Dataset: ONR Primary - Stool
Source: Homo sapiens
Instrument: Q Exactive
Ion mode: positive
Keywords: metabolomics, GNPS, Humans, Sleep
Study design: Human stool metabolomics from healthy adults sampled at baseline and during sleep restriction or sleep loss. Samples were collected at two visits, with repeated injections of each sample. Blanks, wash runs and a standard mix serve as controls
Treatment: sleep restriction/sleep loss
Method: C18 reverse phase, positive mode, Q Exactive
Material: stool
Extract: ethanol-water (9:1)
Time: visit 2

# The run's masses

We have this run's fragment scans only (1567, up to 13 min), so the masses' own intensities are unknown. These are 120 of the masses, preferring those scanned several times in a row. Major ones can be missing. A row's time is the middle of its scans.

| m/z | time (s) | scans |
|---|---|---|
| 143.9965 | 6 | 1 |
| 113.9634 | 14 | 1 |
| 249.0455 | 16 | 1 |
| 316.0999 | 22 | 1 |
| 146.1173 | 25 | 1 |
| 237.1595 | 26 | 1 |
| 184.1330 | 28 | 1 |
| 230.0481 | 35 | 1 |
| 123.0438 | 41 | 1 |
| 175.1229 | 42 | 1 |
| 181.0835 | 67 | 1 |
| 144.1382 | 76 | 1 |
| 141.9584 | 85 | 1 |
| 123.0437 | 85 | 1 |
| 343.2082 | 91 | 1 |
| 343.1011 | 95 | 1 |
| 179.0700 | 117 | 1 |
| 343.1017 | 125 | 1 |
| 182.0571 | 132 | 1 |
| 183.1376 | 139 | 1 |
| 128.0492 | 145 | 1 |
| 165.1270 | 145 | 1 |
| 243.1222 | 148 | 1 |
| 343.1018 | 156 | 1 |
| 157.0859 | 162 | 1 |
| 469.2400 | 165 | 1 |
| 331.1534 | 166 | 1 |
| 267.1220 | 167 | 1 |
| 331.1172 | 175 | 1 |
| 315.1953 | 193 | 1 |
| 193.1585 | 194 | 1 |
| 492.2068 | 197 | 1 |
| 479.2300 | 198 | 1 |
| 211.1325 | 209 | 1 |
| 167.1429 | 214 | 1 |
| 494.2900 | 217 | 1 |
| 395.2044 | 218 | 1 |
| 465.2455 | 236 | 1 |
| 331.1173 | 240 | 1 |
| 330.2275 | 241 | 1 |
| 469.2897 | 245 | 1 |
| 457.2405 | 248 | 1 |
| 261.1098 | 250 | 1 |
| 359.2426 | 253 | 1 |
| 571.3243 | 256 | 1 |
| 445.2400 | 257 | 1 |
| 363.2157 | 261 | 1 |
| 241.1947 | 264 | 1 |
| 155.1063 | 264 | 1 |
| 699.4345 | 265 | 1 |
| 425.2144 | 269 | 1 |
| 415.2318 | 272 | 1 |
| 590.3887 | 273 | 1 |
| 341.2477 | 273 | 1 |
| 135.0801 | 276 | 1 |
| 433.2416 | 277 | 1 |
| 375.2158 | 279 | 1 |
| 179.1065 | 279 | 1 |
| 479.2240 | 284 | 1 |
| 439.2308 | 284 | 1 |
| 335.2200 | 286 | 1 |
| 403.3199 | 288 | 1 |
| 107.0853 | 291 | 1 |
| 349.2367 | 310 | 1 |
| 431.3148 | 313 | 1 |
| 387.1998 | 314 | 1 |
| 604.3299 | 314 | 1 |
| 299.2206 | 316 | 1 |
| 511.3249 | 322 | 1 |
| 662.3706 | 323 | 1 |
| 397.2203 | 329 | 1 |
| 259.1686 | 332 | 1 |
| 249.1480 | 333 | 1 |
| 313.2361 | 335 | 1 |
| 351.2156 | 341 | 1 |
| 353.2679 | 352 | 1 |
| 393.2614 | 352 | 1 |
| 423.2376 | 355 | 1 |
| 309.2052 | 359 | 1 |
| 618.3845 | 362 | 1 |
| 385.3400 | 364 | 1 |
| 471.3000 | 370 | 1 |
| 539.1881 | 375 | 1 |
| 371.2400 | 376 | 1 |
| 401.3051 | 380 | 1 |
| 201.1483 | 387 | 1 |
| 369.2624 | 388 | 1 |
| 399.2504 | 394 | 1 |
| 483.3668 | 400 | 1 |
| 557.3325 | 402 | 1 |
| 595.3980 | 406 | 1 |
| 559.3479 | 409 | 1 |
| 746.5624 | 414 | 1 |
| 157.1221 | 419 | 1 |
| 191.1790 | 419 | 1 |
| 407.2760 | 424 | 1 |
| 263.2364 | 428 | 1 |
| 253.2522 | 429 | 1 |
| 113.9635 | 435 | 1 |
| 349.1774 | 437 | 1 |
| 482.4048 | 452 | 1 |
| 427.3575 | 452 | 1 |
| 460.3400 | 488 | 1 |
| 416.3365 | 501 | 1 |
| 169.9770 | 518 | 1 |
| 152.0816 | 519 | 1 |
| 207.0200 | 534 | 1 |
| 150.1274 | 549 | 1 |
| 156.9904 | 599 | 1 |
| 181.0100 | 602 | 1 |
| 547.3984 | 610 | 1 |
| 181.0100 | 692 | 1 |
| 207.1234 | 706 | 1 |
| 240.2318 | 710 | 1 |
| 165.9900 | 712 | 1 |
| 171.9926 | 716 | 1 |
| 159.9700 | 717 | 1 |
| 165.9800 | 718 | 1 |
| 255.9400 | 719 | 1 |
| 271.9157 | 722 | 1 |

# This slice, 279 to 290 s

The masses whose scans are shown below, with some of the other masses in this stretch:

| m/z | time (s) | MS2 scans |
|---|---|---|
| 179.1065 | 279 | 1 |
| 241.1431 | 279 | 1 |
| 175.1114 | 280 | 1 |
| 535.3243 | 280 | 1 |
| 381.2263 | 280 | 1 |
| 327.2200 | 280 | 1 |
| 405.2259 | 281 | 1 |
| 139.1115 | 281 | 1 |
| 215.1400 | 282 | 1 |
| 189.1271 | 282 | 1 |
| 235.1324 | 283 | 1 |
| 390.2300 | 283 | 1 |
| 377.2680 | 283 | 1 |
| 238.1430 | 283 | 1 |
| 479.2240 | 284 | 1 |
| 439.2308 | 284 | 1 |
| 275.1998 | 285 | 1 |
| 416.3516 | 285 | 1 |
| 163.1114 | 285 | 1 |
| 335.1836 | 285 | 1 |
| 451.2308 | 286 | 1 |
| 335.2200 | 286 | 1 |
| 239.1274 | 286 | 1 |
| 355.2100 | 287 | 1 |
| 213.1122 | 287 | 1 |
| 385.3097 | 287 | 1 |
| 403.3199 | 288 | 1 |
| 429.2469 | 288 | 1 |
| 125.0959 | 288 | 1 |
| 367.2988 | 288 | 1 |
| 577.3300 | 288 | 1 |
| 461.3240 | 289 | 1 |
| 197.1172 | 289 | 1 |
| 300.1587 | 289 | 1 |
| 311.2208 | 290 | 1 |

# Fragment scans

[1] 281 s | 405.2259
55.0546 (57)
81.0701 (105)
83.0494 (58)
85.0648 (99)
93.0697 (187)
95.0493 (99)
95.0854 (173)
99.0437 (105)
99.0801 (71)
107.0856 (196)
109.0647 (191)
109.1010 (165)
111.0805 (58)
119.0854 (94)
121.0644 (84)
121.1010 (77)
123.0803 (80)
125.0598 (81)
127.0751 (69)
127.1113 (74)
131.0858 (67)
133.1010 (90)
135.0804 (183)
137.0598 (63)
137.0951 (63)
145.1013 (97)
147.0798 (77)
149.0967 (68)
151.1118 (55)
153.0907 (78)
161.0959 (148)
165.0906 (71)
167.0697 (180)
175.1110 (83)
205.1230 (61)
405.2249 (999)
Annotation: Best ion formula, uncertain: C23H33O6+. This scan alone may not settle the call. Estimated probability 0.79.
Annotated peaks: m/z 55.0546 C4H7+ | m/z 81.0701 C6H9+ | m/z 83.0494 C5H7O+ | m/z 85.0648 C5H9O+ | m/z 93.0697 C7H9+ | m/z 95.0493 C6H7O+ | m/z 95.0854 C7H11+ | m/z 99.0437 C5H7O2+ | m/z 99.0801 C6H11O+ | m/z 107.0856 C8H11+ | m/z 109.0647 C7H9O+ | m/z 109.1010 C8H13+ | m/z 111.0805 C7H11O+ | m/z 119.0854 C9H11+ | m/z 121.0644 C8H9O+ | m/z 121.1010 C9H13+ | m/z 123.0803 C8H11O+ | m/z 125.0598 C7H9O2+ | m/z 127.0751 C7H11O2+ | m/z 127.1113 C8H15O+ | m/z 131.0858 C10H11+ | m/z 133.1010 C10H13+ | m/z 135.0804 C9H11O+ | m/z 137.0598 C8H9O2+ | m/z 137.0951 C9H13O+ | m/z 145.1013 C11H13+ | m/z 147.0798 C10H11O+ | m/z 149.0967 C10H13O+ | m/z 151.1118 C10H15O+ | m/z 153.0907 C9H13O2+ | m/z 161.0959 C11H13O+ | m/z 165.0906 C10H13O2+ | m/z 167.0697 C9H11O3+ | m/z 175.1110 C12H15O+ | m/z 205.1230 C13H17O2+ | m/z 405.2249 C23H33O6+ (precursor)

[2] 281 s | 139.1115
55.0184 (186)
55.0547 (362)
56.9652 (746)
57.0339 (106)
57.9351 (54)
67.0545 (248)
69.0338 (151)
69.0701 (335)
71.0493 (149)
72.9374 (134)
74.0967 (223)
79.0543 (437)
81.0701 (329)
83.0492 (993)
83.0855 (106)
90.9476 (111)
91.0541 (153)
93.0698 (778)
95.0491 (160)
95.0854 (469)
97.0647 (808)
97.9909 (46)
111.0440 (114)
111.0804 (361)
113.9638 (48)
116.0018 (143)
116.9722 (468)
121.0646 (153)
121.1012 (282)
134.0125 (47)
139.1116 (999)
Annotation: Ion C9H15O+, likely [M+H]+ of C9H14O; structure open. Estimated probability 0.71.
Annotated peaks: m/z 55.0184 C3H3O+ (loss of C6H12) | m/z 55.0547 C4H7+ (loss of C5H8O) | m/z 57.0339 C3H5O+ (loss of C6H10) | m/z 67.0545 C5H7+ (loss of C4H8O) | m/z 69.0338 C4H5O+ (loss of C5H10) | m/z 69.0701 C5H9+ (loss of C4H6O) | m/z 71.0493 C4H7O+ (loss of C5H8) | m/z 79.0543 C6H7+ (loss of C3H8O) | m/z 81.0701 C6H9+ (loss of C3H6O) | m/z 83.0492 C5H7O+ (loss of C4H8) | m/z 83.0855 C6H11+ (loss of C3H4O) | m/z 91.0541 C7H7+ | m/z 93.0698 C7H9+ (loss of C2H6O) | m/z 95.0491 C6H7O+ (loss of C3H8) | m/z 95.0854 C7H11+ (loss of C2H4O) | m/z 97.0647 C6H9O+ (loss of C3H6) | m/z 111.0804 C7H11O+ (loss of C2H4) | m/z 121.1012 C9H13+ (loss of H2O) | m/z 139.1116 C9H15O+ (precursor)
Possible structures for C9H14O [M+H]+ (probability): 2,4-Nonadienal, CCCCC=CC=CC=O 0.40 | 7-methylocta-2,4-dienal, CC(C)CC=CC=CC=O 0.03 | something else 0.57

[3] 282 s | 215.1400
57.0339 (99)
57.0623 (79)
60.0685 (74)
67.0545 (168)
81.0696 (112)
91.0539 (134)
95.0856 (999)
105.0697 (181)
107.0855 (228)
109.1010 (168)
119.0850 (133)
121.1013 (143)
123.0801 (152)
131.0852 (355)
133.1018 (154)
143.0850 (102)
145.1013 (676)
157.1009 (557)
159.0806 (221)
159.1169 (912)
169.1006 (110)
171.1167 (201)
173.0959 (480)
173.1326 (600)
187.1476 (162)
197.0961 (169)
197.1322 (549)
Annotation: The ion is C15H19O+. Estimated probability 0.92.
Annotated peaks: m/z 57.0339 C3H5O+ | m/z 67.0545 C5H7+ | m/z 81.0696 C6H9+ | m/z 91.0539 C7H7+ | m/z 95.0856 C7H11+ | m/z 105.0697 C8H9+ | m/z 107.0855 C8H11+ | m/z 109.1010 C8H13+ | m/z 119.0850 C9H11+ (loss of C6H8O) | m/z 121.1013 C9H13+ (loss of C6H6O) | m/z 123.0801 C8H11O+ (loss of C7H8) | m/z 131.0852 C10H11+ (loss of C5H8O) | m/z 133.1018 C10H13+ (loss of C5H6O) | m/z 143.0850 C11H11+ (loss of C4H8O) | m/z 145.1013 C11H13+ (loss of C4H6O) | m/z 157.1009 C12H13+ (loss of C3H6O) | m/z 159.0806 C11H11O+ (loss of C4H8) | m/z 159.1169 C12H15+ (loss of C3H4O) | m/z 169.1006 C13H13+ (loss of C2H6O) | m/z 171.1167 C13H15+ (loss of C2H4O) | m/z 173.0959 C12H13O+ (loss of C3H6) | m/z 173.1326 C13H17+ (loss of C2H2O) | m/z 187.1476 C14H19+ (loss of CO) | m/z 197.1322 C15H17+ (loss of H2O)

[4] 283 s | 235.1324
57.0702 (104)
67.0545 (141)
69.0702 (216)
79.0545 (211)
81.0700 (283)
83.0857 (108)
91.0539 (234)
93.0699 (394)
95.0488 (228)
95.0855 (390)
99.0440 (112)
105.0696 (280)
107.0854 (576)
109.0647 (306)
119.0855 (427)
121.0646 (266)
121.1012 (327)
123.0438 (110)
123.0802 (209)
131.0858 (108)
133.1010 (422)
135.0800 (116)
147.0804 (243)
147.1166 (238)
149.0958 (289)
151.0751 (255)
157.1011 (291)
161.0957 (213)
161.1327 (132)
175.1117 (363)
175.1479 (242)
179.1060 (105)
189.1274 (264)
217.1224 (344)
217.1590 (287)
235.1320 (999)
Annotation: The ion is C14H19O3+. Estimated probability 1.00.
Annotated peaks: m/z 57.0702 C4H9+ | m/z 67.0545 C5H7+ | m/z 69.0702 C5H9+ | m/z 79.0545 C6H7+ | m/z 81.0700 C6H9+ | m/z 83.0857 C6H11+ | m/z 91.0539 C7H7+ | m/z 93.0699 C7H9+ | m/z 95.0488 C6H7O+ | m/z 95.0855 C7H11+ | m/z 99.0440 C5H7O2+ | m/z 105.0696 C8H9+ | m/z 107.0854 C8H11+ | m/z 109.0647 C7H9O+ | m/z 119.0855 C9H11+ | m/z 121.0646 C8H9O+ | m/z 121.1012 C9H13+ | m/z 123.0438 C7H7O2+ | m/z 123.0802 C8H11O+ | m/z 131.0858 C10H11+ | m/z 133.1010 C10H13+ | m/z 135.0800 C9H11O+ | m/z 147.0804 C10H11O+ (loss of C4H8O2) | m/z 147.1166 C11H15+ (loss of C3H4O3) | m/z 149.0958 C10H13O+ (loss of C4H6O2) | m/z 151.0751 C9H11O2+ (loss of C5H8O) | m/z 157.1011 C12H13+ (loss of C2H6O3) | m/z 161.0957 C11H13O+ (loss of C3H6O2) | m/z 161.1327 C12H17+ (loss of C2H2O3) | m/z 175.1117 C12H15O+ (loss of C2H4O2) | m/z 179.1060 C11H15O2+ (loss of C3H4O) | m/z 189.1274 C13H17O+ (loss of CH2O2) | m/z 217.1224 C14H17O2+ (loss of H2O) | m/z 235.1320 C14H19O3+ (precursor)

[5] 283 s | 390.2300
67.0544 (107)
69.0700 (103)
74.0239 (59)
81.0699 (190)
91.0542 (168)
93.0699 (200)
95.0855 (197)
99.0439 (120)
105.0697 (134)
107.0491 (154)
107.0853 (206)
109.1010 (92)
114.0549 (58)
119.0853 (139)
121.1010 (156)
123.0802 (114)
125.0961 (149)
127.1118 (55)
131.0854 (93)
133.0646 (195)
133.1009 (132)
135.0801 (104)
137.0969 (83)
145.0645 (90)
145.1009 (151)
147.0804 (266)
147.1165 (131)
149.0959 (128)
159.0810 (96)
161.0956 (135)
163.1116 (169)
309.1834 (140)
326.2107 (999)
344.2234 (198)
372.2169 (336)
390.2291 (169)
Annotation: Fragments with one fitting formula: 163.1116 C11H15O+, 161.0956 C11H13O+, 149.0959 C10H13O+, 147.1165 C11H15+, 145.1009 C11H13+, 135.0801 C9H11O+, 133.1009 C10H13+, 131.0854 C10H11+, 127.1118 C8H15O+, 125.0961 C8H13O+, 123.0802 C8H11O+, 121.1010 C9H13+, 119.0853 C9H11+, 114.0549 C5H8NO2+, 109.1010 C8H13+, 107.0853 C8H11+, 107.0491 C7H7O+, 105.0697 C8H9+, 99.0439 C5H7O2+, 95.0855 C7H11+, 93.0699 C7H9+, 91.0542 C7H7+, 81.0699 C6H9+, 74.0239 C2H4NO2+, 69.0700 C5H9+, 67.0544 C5H7+. Possible markers: 91.0542 (benzyl or tropylium). Formula: undetermined. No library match.

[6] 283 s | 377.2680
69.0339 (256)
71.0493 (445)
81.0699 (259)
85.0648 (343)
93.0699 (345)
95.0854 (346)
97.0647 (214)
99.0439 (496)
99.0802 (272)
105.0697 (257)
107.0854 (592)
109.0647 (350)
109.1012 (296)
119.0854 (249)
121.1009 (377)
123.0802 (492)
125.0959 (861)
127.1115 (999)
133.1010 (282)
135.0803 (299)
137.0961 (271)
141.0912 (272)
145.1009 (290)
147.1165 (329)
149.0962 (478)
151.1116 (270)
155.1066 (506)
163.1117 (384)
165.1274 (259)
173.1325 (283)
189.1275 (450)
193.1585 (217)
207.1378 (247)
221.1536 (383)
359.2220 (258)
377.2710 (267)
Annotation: Best ion formula, uncertain: C23H37O4+. Another ion of the same compound would help confirm this. Estimated probability 0.66.
Annotated peaks: m/z 69.0339 C4H5O+ | m/z 71.0493 C4H7O+ | m/z 81.0699 C6H9+ | m/z 85.0648 C5H9O+ | m/z 93.0699 C7H9+ | m/z 95.0854 C7H11+ | m/z 97.0647 C6H9O+ | m/z 99.0439 C5H7O2+ | m/z 99.0802 C6H11O+ | m/z 105.0697 C8H9+ | m/z 107.0854 C8H11+ | m/z 109.0647 C7H9O+ | m/z 109.1012 C8H13+ | m/z 119.0854 C9H11+ | m/z 121.1009 C9H13+ | m/z 123.0802 C8H11O+ | m/z 125.0959 C8H13O+ | m/z 127.1115 C8H15O+ | m/z 133.1010 C10H13+ | m/z 135.0803 C9H11O+ | m/z 137.0961 C9H13O+ | m/z 141.0912 C8H13O2+ | m/z 145.1009 C11H13+ | m/z 147.1165 C11H15+ | m/z 149.0962 C10H13O+ | m/z 151.1116 C10H15O+ | m/z 155.1066 C9H15O2+ | m/z 163.1117 C11H15O+ | m/z 165.1274 C11H17O+ | m/z 173.1325 C13H17+ | m/z 189.1275 C13H17O+ | m/z 193.1585 C13H21O+ | m/z 207.1378 C13H19O2+ | m/z 221.1536 C14H21O2+ | m/z 377.2710 C23H37O4+ (precursor)

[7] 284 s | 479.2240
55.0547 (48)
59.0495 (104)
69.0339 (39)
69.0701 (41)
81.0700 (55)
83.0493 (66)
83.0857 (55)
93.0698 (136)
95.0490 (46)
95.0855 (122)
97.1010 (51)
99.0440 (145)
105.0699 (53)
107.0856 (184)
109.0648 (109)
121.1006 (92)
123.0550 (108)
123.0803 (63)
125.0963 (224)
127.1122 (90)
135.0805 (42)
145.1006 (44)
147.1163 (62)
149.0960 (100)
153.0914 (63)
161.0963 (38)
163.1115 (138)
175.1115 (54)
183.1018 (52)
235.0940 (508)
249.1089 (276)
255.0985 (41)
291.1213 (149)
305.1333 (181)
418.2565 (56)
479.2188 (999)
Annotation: Fragments with one fitting formula: 163.1115 C11H15O+, 153.0914 C9H13O2+, 149.0960 C10H13O+, 147.1163 C11H15+, 145.1006 C11H13+, 135.0805 C9H11O+, 127.1122 C8H15O+, 125.0963 C8H13O+, 123.0803 C8H11O+, 123.0550 C6H7N2O+, 121.1006 C9H13+, 109.0648 C7H9O+, 107.0856 C8H11+, 105.0699 C8H9+, 99.0440 C5H7O2+, 97.1010 C7H13+, 95.0855 C7H11+, 95.0490 C6H7O+, 93.0698 C7H9+, 83.0857 C6H11+, 83.0493 C5H7O+, 81.0700 C6H9+, 69.0701 C5H9+, 69.0339 C4H5O+, 59.0495 C3H7O+, 55.0547 C4H7+. Formula candidates: C21H31N6O7+, score 0.15. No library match.

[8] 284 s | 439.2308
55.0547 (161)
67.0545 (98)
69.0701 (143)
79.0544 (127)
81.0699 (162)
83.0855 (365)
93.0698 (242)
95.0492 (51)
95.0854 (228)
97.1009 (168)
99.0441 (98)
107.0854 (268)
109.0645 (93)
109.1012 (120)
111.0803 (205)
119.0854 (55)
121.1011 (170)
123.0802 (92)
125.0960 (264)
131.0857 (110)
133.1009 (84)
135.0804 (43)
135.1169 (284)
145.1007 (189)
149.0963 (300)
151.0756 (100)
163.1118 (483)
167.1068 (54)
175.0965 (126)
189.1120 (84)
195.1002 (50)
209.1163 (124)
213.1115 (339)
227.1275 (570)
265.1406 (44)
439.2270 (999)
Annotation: Fragments with one fitting formula: 167.1068 C10H15O2+, 163.1118 C11H15O+, 151.0756 C9H11O2+, 149.0963 C10H13O+, 145.1007 C11H13+, 135.1169 C10H15+, 135.0804 C9H11O+, 133.1009 C10H13+, 131.0857 C10H11+, 125.0960 C8H13O+, 123.0802 C8H11O+, 121.1011 C9H13+, 119.0854 C9H11+, 111.0803 C7H11O+, 109.1012 C8H13+, 109.0645 C7H9O+, 107.0854 C8H11+, 99.0441 C5H7O2+, 97.1009 C7H13+, 95.0854 C7H11+, 95.0492 C6H7O+, 93.0698 C7H9+, 83.0855 C6H11+, 81.0699 C6H9+, 79.0544 C6H7+, 69.0701 C5H9+, 67.0545 C5H7+, 55.0547 C4H7+. Formula candidates: C23H35O8+, score 0.32. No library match.

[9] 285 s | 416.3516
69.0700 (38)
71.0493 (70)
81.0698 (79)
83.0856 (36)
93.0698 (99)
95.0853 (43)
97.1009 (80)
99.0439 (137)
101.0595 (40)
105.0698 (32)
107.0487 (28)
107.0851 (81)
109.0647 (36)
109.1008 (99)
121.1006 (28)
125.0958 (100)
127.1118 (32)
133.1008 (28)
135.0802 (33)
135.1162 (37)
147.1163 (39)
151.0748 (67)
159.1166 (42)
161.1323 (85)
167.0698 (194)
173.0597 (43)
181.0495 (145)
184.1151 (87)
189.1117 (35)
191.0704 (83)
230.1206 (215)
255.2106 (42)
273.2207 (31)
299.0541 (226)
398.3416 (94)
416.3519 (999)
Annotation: Best ion formula, uncertain: C27H46NO2+. Estimated probability 0.68.
Annotated peaks: m/z 69.0700 C5H9+ | m/z 71.0493 C4H7O+ | m/z 81.0698 C6H9+ | m/z 83.0856 C6H11+ | m/z 93.0698 C7H9+ | m/z 95.0853 C7H11+ | m/z 97.1009 C7H13+ | m/z 99.0439 C5H7O2+ | m/z 101.0595 C5H9O2+ | m/z 105.0698 C8H9+ | m/z 107.0487 C7H7O+ | m/z 107.0851 C8H11+ | m/z 109.0647 C7H9O+ | m/z 109.1008 C8H13+ | m/z 121.1006 C9H13+ | m/z 125.0958 C8H13O+ | m/z 127.1118 C8H15O+ | m/z 133.1008 C10H13+ | m/z 135.0802 C9H11O+ | m/z 135.1162 C10H15+ | m/z 147.1163 C11H15+ | m/z 151.0748 C9H11O2+ | m/z 159.1166 C12H15+ | m/z 161.1323 C12H17+ | m/z 173.0597 C11H9O2+ | m/z 255.2106 C19H27+ | m/z 273.2207 C19H29O+ | m/z 398.3416 C27H44NO+ (loss of H2O) | m/z 416.3519 C27H46NO2+ (precursor)
Possible structures for C27H45NO2 [M+H]+ (probability): Tomatidine, CC1CCC2(NC1)OC1CC3C4CCC5CC(O)CCC5(C)C4CCC3(C)C1C2C 0.26 | CC(CCC=NO)C1CCC2(C)C3=C(CCC12C)C1(C)CCC(O)C(C)(C)C1CC3 0.05 | something else 0.69

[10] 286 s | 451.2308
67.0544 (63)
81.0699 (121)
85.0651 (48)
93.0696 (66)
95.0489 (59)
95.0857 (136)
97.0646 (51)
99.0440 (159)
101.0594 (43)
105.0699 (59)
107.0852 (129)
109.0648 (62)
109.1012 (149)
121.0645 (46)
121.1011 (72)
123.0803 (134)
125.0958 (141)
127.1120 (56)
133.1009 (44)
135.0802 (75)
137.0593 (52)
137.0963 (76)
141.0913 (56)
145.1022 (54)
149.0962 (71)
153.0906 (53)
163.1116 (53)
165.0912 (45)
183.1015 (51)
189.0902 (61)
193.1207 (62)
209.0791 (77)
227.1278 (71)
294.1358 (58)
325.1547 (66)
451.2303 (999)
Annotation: Fragments with one fitting formula: 165.0912 C10H13O2+, 163.1116 C11H15O+, 149.0962 C10H13O+, 141.0913 C8H13O2+, 137.0963 C9H13O+, 135.0802 C9H11O+, 133.1009 C10H13+, 127.1120 C8H15O+, 125.0958 C8H13O+, 123.0803 C8H11O+, 121.1011 C9H13+, 121.0645 C8H9O+, 109.1012 C8H13+, 109.0648 C7H9O+, 107.0852 C8H11+, 105.0699 C8H9+, 101.0594 C5H9O2+, 99.0440 C5H7O2+, 97.0646 C6H9O+, 95.0857 C7H11+, 95.0489 C6H7O+, 93.0696 C7H9+, 85.0651 C5H9O+, 81.0699 C6H9+, 67.0544 C5H7+. Formula: undetermined. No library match.

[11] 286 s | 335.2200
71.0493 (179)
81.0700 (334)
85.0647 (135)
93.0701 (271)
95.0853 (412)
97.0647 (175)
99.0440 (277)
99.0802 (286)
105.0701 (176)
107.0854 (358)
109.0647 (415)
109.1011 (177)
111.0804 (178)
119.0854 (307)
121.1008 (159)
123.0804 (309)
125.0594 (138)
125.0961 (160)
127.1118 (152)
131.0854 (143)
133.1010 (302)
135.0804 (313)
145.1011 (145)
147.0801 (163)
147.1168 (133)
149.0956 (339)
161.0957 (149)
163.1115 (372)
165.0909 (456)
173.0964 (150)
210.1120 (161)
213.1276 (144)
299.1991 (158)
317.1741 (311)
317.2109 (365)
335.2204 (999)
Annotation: Ion C20H31O4+, likely [M+H]+ of C20H30O4; structure open. Estimated probability 0.84.
Annotated peaks: m/z 71.0493 C4H7O+ | m/z 81.0700 C6H9+ | m/z 85.0647 C5H9O+ | m/z 93.0701 C7H9+ | m/z 95.0853 C7H11+ | m/z 97.0647 C6H9O+ | m/z 99.0440 C5H7O2+ | m/z 99.0802 C6H11O+ | m/z 105.0701 C8H9+ | m/z 107.0854 C8H11+ | m/z 109.0647 C7H9O+ | m/z 109.1011 C8H13+ | m/z 111.0804 C7H11O+ | m/z 119.0854 C9H11+ | m/z 121.1008 C9H13+ | m/z 123.0804 C8H11O+ | m/z 125.0594 C7H9O2+ | m/z 125.0961 C8H13O+ | m/z 127.1118 C8H15O+ | m/z 131.0854 C10H11+ | m/z 133.1010 C10H13+ | m/z 135.0804 C9H11O+ | m/z 145.1011 C11H13+ | m/z 147.0801 C10H11O+ | m/z 147.1168 C11H15+ | m/z 149.0956 C10H13O+ | m/z 161.0957 C11H13O+ | m/z 163.1115 C11H15O+ | m/z 165.0909 C10H13O2+ | m/z 173.0964 C12H13O+ | m/z 317.2109 C20H29O3+ (loss of H2O) | m/z 335.2204 C20H31O4+ (precursor)

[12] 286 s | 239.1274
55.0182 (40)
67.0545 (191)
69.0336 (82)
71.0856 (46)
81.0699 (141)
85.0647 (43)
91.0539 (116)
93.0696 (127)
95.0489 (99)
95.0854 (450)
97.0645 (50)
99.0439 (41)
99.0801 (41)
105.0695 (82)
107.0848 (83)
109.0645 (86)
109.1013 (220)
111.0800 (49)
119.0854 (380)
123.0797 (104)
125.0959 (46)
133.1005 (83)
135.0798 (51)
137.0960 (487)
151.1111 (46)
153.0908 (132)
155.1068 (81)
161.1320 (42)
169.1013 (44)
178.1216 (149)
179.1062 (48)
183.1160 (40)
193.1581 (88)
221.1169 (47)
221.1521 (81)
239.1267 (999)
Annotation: The ion is C13H19O4+. Estimated probability 0.96.
Annotated peaks: m/z 55.0182 C3H3O+ | m/z 67.0545 C5H7+ | m/z 69.0336 C4H5O+ | m/z 71.0856 C5H11+ | m/z 81.0699 C6H9+ | m/z 85.0647 C5H9O+ | m/z 91.0539 C7H7+ | m/z 93.0696 C7H9+ | m/z 95.0489 C6H7O+ | m/z 95.0854 C7H11+ | m/z 97.0645 C6H9O+ | m/z 99.0439 C5H7O2+ | m/z 99.0801 C6H11O+ | m/z 105.0695 C8H9+ | m/z 107.0848 C8H11+ | m/z 109.0645 C7H9O+ | m/z 109.1013 C8H13+ | m/z 111.0800 C7H11O+ | m/z 119.0854 C9H11+ | m/z 123.0797 C8H11O+ | m/z 125.0959 C8H13O+ | m/z 133.1005 C10H13+ | m/z 135.0798 C9H11O+ | m/z 137.0960 C9H13O+ | m/z 151.1111 C10H15O+ (loss of C3H4O3) | m/z 153.0908 C9H13O2+ (loss of C4H6O2) | m/z 155.1068 C9H15O2+ (loss of C4H4O2) | m/z 161.1320 C12H17+ (loss of CH2O4) | m/z 179.1062 C11H15O2+ (loss of C2H4O2) | m/z 221.1169 C13H17O3+ (loss of H2O) | m/z 239.1267 C13H19O4+ (precursor)

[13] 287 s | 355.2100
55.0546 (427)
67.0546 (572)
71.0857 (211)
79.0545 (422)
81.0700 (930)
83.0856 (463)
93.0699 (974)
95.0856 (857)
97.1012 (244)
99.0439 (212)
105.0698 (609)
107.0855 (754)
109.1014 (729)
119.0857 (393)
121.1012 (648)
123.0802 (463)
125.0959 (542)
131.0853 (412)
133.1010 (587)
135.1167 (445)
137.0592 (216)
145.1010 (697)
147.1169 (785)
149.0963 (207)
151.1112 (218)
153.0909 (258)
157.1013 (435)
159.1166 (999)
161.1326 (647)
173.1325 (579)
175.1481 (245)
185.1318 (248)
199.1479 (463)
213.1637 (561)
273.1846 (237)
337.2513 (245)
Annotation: Best ion formula, uncertain: C19H31O6+. Another ion of the same compound would help confirm this. Estimated probability 0.69.
Annotated peaks: m/z 55.0546 C4H7+ | m/z 67.0546 C5H7+ | m/z 71.0857 C5H11+ | m/z 79.0545 C6H7+ | m/z 81.0700 C6H9+ | m/z 83.0856 C6H11+ | m/z 93.0699 C7H9+ | m/z 95.0856 C7H11+ | m/z 97.1012 C7H13+ | m/z 99.0439 C5H7O2+ | m/z 105.0698 C8H9+ | m/z 107.0855 C8H11+ | m/z 109.1014 C8H13+ | m/z 119.0857 C9H11+ | m/z 121.1012 C9H13+ | m/z 123.0802 C8H11O+ | m/z 125.0959 C8H13O+ | m/z 131.0853 C10H11+ | m/z 133.1010 C10H13+ | m/z 135.1167 C10H15+ | m/z 137.0592 C8H9O2+ | m/z 145.1010 C11H13+ | m/z 147.1169 C11H15+ | m/z 149.0963 C10H13O+ | m/z 151.1112 C10H15O+ | m/z 153.0909 C9H13O2+ | m/z 157.1013 C12H13+ | m/z 159.1166 C12H15+ | m/z 161.1326 C12H17+ | m/z 173.1325 C13H17+ | m/z 175.1481 C13H19+ | m/z 185.1318 C14H17+ | m/z 213.1637 C16H21+ | m/z 273.1846 C18H25O2+

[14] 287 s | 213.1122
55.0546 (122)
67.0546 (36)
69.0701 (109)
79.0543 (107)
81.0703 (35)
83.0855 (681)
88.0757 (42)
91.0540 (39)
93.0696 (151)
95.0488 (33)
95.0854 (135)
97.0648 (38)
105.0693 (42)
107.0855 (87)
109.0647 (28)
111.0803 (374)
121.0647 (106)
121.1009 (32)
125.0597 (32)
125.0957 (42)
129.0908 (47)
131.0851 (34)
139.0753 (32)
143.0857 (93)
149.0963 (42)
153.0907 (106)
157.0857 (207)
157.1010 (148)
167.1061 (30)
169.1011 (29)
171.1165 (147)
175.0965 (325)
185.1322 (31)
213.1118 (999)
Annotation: Ion C11H17O4+, likely [M+H]+ of C11H16O4; structure open. Estimated probability 0.75.
Annotated peaks: m/z 55.0546 C4H7+ | m/z 67.0546 C5H7+ | m/z 69.0701 C5H9+ | m/z 79.0543 C6H7+ | m/z 81.0703 C6H9+ | m/z 83.0855 C6H11+ | m/z 91.0540 C7H7+ | m/z 93.0696 C7H9+ | m/z 95.0488 C6H7O+ | m/z 95.0854 C7H11+ | m/z 97.0648 C6H9O+ | m/z 105.0693 C8H9+ | m/z 107.0855 C8H11+ | m/z 109.0647 C7H9O+ | m/z 111.0803 C7H11O+ | m/z 121.0647 C8H9O+ (loss of C3H8O3) | m/z 121.1009 C9H13+ (loss of C2H4O4) | m/z 125.0597 C7H9O2+ (loss of C4H8O2) | m/z 125.0957 C8H13O+ (loss of C3H4O3) | m/z 129.0908 C7H13O2+ (loss of C4H4O2) | m/z 131.0851 C10H11+ | m/z 139.0753 C8H11O2+ (loss of C3H6O2) | m/z 149.0963 C10H13O+ (loss of CH2O2 + H2O) | m/z 153.0907 C9H13O2+ (loss of C2H4O2) | m/z 157.0857 C8H13O3+ (loss of C3H4O) | m/z 167.1061 C10H15O2+ (loss of CH2O2) | m/z 175.0965 C8H15O4+ (loss of C3H2) | m/z 213.1118 C11H17O4+ (precursor)
Possible structures (probability): 8-oxo-8-prop-2-ynoxyoctanoic acid, C#CCOC(=O)CCCCCCC(=O)O as [M+H]+ 0.29 | 8-(oxiran-2-ylmethoxy)-8-oxooctanoic acid, O=C(O)CCCCCCC(=O)OCC1CO1 as [M+H-H2O]+ 0.07 | something else 0.64

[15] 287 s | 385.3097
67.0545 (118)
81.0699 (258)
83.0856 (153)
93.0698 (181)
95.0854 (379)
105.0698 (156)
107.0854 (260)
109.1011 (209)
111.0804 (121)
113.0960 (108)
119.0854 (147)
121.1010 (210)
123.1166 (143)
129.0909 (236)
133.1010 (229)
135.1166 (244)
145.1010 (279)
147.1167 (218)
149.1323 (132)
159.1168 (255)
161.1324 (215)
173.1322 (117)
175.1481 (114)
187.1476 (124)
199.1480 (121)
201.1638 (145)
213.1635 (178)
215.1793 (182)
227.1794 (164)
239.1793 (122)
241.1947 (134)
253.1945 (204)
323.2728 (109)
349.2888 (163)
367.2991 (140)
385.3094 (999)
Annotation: Level 3: related to the [M+H-H2O]+ ion of 24-oxocholesterol (LMST01010133), CC(C)C(=O)CCC(C)C1CCC2C3CC=C4CC(O)CCC4(C)C3CCC12C, with +O -CH2 (+1.9793 Da). Ion formula C26H41O2+. The scaffold is a hypothesis.
Annotated peaks: m/z 67.0545 C5H7+ | m/z 81.0699 C6H9+ | m/z 83.0856 C6H11+ | m/z 93.0698 C7H9+ | m/z 95.0854 C7H11+ | m/z 105.0698 C8H9+ | m/z 107.0854 C8H11+ | m/z 109.1011 C8H13+ | m/z 111.0804 C7H11O+ | m/z 119.0854 C9H11+ | m/z 121.1010 C9H13+ | m/z 123.1166 C9H15+ | m/z 129.0909 C7H13O2+ | m/z 133.1010 C10H13+ | m/z 135.1166 C10H15+ | m/z 145.1010 C11H13+ | m/z 147.1167 C11H15+ | m/z 149.1323 C11H17+ | m/z 159.1168 C12H15+ | m/z 161.1324 C12H17+ | m/z 173.1322 C13H17+ | m/z 175.1481 C13H19+ | m/z 187.1476 C14H19+ | m/z 199.1480 C15H19+ | m/z 201.1638 C15H21+ | m/z 213.1635 C16H21+ | m/z 215.1793 C16H23+ | m/z 239.1793 C18H23+ | m/z 253.1945 C19H25+ | m/z 367.2991 C26H39O+ (loss of H2O) | m/z 385.3094 C26H41O2+ (precursor)

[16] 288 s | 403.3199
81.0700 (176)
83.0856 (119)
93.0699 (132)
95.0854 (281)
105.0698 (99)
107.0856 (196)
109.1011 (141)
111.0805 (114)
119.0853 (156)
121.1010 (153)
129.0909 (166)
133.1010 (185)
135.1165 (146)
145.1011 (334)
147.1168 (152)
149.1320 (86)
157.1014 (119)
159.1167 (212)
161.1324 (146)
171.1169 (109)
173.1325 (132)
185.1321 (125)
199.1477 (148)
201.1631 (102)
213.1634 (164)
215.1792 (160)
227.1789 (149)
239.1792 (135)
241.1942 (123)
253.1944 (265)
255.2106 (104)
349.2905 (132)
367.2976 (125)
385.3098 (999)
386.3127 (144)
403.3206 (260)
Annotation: The ion is C26H43O3+. Estimated probability 1.00.
Annotated peaks: m/z 81.0700 C6H9+ | m/z 83.0856 C6H11+ | m/z 93.0699 C7H9+ | m/z 95.0854 C7H11+ | m/z 105.0698 C8H9+ | m/z 107.0856 C8H11+ | m/z 109.1011 C8H13+ | m/z 111.0805 C7H11O+ | m/z 119.0853 C9H11+ | m/z 121.1010 C9H13+ | m/z 129.0909 C7H13O2+ | m/z 133.1010 C10H13+ | m/z 135.1165 C10H15+ | m/z 145.1011 C11H13+ | m/z 147.1168 C11H15+ | m/z 149.1320 C11H17+ | m/z 157.1014 C12H13+ | m/z 159.1167 C12H15+ | m/z 161.1324 C12H17+ | m/z 171.1169 C13H15+ | m/z 173.1325 C13H17+ | m/z 185.1321 C14H17+ | m/z 199.1477 C15H19+ | m/z 201.1631 C15H21+ | m/z 213.1634 C16H21+ | m/z 215.1792 C16H23+ | m/z 227.1789 C17H23+ | m/z 241.1942 C18H25+ | m/z 255.2106 C19H27+ | m/z 385.3098 C26H41O2+ (loss of H2O) | m/z 403.3206 C26H43O3+ (precursor)

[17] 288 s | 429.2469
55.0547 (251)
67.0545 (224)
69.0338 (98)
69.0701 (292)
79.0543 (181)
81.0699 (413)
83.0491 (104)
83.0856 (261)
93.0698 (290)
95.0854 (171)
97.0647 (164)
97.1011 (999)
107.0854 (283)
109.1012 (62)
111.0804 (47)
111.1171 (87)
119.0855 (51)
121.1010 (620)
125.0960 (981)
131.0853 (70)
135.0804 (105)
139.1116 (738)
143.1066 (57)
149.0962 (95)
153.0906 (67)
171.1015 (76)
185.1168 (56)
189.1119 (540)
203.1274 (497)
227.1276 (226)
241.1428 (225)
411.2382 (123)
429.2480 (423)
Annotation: The ion is C22H37O8+. Estimated probability 0.98.
Annotated peaks: m/z 55.0547 C4H7+ | m/z 67.0545 C5H7+ | m/z 69.0338 C4H5O+ | m/z 69.0701 C5H9+ | m/z 79.0543 C6H7+ | m/z 81.0699 C6H9+ | m/z 83.0491 C5H7O+ | m/z 83.0856 C6H11+ | m/z 93.0698 C7H9+ | m/z 95.0854 C7H11+ | m/z 97.0647 C6H9O+ | m/z 97.1011 C7H13+ | m/z 107.0854 C8H11+ | m/z 109.1012 C8H13+ | m/z 111.0804 C7H11O+ | m/z 111.1171 C8H15+ | m/z 119.0855 C9H11+ | m/z 121.1010 C9H13+ | m/z 125.0960 C8H13O+ | m/z 131.0853 C10H11+ | m/z 135.0804 C9H11O+ | m/z 139.1116 C9H15O+ | m/z 143.1066 C8H15O2+ | m/z 149.0962 C10H13O+ | m/z 153.0906 C9H13O2+ | m/z 171.1015 C9H15O3+ | m/z 185.1168 C10H17O3+ | m/z 189.1119 C9H17O4+ | m/z 203.1274 C10H19O4+ | m/z 227.1276 C12H19O4+ | m/z 241.1428 C13H21O4+ | m/z 411.2382 C22H35O7+ (loss of H2O) | m/z 429.2480 C22H37O8+ (precursor)

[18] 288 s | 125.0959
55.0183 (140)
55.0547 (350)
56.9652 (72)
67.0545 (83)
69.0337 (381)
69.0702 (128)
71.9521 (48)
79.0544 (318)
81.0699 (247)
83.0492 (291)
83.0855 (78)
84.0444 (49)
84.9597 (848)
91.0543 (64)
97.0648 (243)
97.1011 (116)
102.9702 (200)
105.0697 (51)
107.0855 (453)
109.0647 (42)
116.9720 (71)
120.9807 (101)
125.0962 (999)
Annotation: Ion C8H13O+, likely [M+H]+ of C8H12O; structure open. Estimated probability 0.76.
Annotated peaks: m/z 55.0183 C3H3O+ (loss of C5H10) | m/z 55.0547 C4H7+ (loss of C4H6O) | m/z 67.0545 C5H7+ (loss of C3H6O) | m/z 69.0337 C4H5O+ (loss of C4H8) | m/z 69.0702 C5H9+ (loss of C3H4O) | m/z 79.0544 C6H7+ (loss of C2H6O) | m/z 81.0699 C6H9+ (loss of C2H4O) | m/z 83.0492 C5H7O+ (loss of C3H6) | m/z 83.0855 C6H11+ (loss of C2H2O) | m/z 91.0543 C7H7+ | m/z 97.0648 C6H9O+ (loss of C2H4) | m/z 97.1011 C7H13+ (loss of CO) | m/z 107.0855 C8H11+ (loss of H2O) | m/z 109.0647 C7H9O+ (loss of CH4) | m/z 125.0962 C8H13O+ (precursor)
Possible structures for C8H12O [M+H]+ (probability): 3,6-dimethylcyclohex-3-en-1-one, CC1=CCC(C)C(=O)C1 0.04 | 4,5-dimethylcyclohex-3-en-1-one, CC1=CCC(=O)CC1C 0.04 | 3,5-Dimethyl-2-cyclohexen-1-one, CC1=CC(=O)CC(C)C1 0.03 | something else 0.89

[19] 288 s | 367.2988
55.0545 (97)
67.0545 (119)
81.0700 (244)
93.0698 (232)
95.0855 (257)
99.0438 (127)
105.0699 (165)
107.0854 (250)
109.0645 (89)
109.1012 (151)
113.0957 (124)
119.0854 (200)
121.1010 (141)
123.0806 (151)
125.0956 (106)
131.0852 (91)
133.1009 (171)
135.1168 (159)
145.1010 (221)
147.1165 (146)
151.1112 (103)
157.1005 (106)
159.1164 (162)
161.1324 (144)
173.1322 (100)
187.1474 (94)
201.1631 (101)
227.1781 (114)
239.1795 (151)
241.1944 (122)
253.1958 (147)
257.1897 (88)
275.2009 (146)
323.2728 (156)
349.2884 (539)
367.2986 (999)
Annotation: The ion is C26H39O+. Estimated probability 0.97.
Annotated peaks: m/z 55.0545 C4H7+ | m/z 67.0545 C5H7+ | m/z 81.0700 C6H9+ | m/z 93.0698 C7H9+ | m/z 95.0855 C7H11+ | m/z 105.0699 C8H9+ | m/z 107.0854 C8H11+ | m/z 109.0645 C7H9O+ | m/z 109.1012 C8H13+ | m/z 113.0957 C7H13O+ | m/z 119.0854 C9H11+ | m/z 121.1010 C9H13+ | m/z 123.0806 C8H11O+ | m/z 125.0956 C8H13O+ | m/z 131.0852 C10H11+ | m/z 133.1009 C10H13+ | m/z 135.1168 C10H15+ | m/z 145.1010 C11H13+ | m/z 147.1165 C11H15+ | m/z 151.1112 C10H15O+ | m/z 157.1005 C12H13+ | m/z 159.1164 C12H15+ | m/z 161.1324 C12H17+ | m/z 173.1322 C13H17+ | m/z 187.1474 C14H19+ | m/z 201.1631 C15H21+ | m/z 239.1795 C18H23+ | m/z 241.1944 C18H25+ | m/z 253.1958 C19H25+ | m/z 257.1897 C18H25O+ | m/z 323.2728 C24H35+ (loss of C2H4O) | m/z 349.2884 C26H37+ (loss of H2O) | m/z 367.2986 C26H39O+ (precursor)

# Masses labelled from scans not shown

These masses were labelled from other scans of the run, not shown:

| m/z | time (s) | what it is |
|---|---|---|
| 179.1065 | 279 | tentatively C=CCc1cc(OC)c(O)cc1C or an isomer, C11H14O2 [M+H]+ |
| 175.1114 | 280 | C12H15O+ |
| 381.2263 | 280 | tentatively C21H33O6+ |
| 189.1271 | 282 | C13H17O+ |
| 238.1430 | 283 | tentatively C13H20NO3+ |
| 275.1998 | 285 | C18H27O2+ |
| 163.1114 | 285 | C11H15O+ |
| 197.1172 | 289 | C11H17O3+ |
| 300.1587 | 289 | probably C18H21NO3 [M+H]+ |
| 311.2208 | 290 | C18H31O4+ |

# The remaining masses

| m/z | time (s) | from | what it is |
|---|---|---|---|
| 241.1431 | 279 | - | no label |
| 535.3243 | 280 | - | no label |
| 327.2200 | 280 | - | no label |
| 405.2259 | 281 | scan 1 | tentatively C23H33O6+ |
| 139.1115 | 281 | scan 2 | probably C9H14O [M+H]+ |
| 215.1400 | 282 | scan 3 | C15H19O+ |
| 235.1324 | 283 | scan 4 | C14H19O3+ |
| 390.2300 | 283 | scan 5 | no label |
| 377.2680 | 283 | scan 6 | tentatively C23H37O4+ |
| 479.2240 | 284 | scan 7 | no label |
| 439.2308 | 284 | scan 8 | no label |
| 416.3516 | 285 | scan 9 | tentatively C27H46NO2+ |
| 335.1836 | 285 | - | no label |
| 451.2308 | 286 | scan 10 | no label |
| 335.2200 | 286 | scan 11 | probably C20H30O4 [M+H]+ |
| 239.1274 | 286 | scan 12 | C13H19O4+ |
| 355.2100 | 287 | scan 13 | tentatively C19H31O6+ |
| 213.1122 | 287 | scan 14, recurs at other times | probably C11H16O4 [M+H]+ (perhaps background, or a peak's tail) |
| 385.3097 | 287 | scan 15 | C26H41O2+ |
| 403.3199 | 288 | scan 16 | C26H43O3+ |
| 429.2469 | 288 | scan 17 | C22H37O8+ |
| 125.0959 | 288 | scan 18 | probably C8H12O [M+H]+ |
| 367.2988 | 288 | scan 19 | C26H39O+ |
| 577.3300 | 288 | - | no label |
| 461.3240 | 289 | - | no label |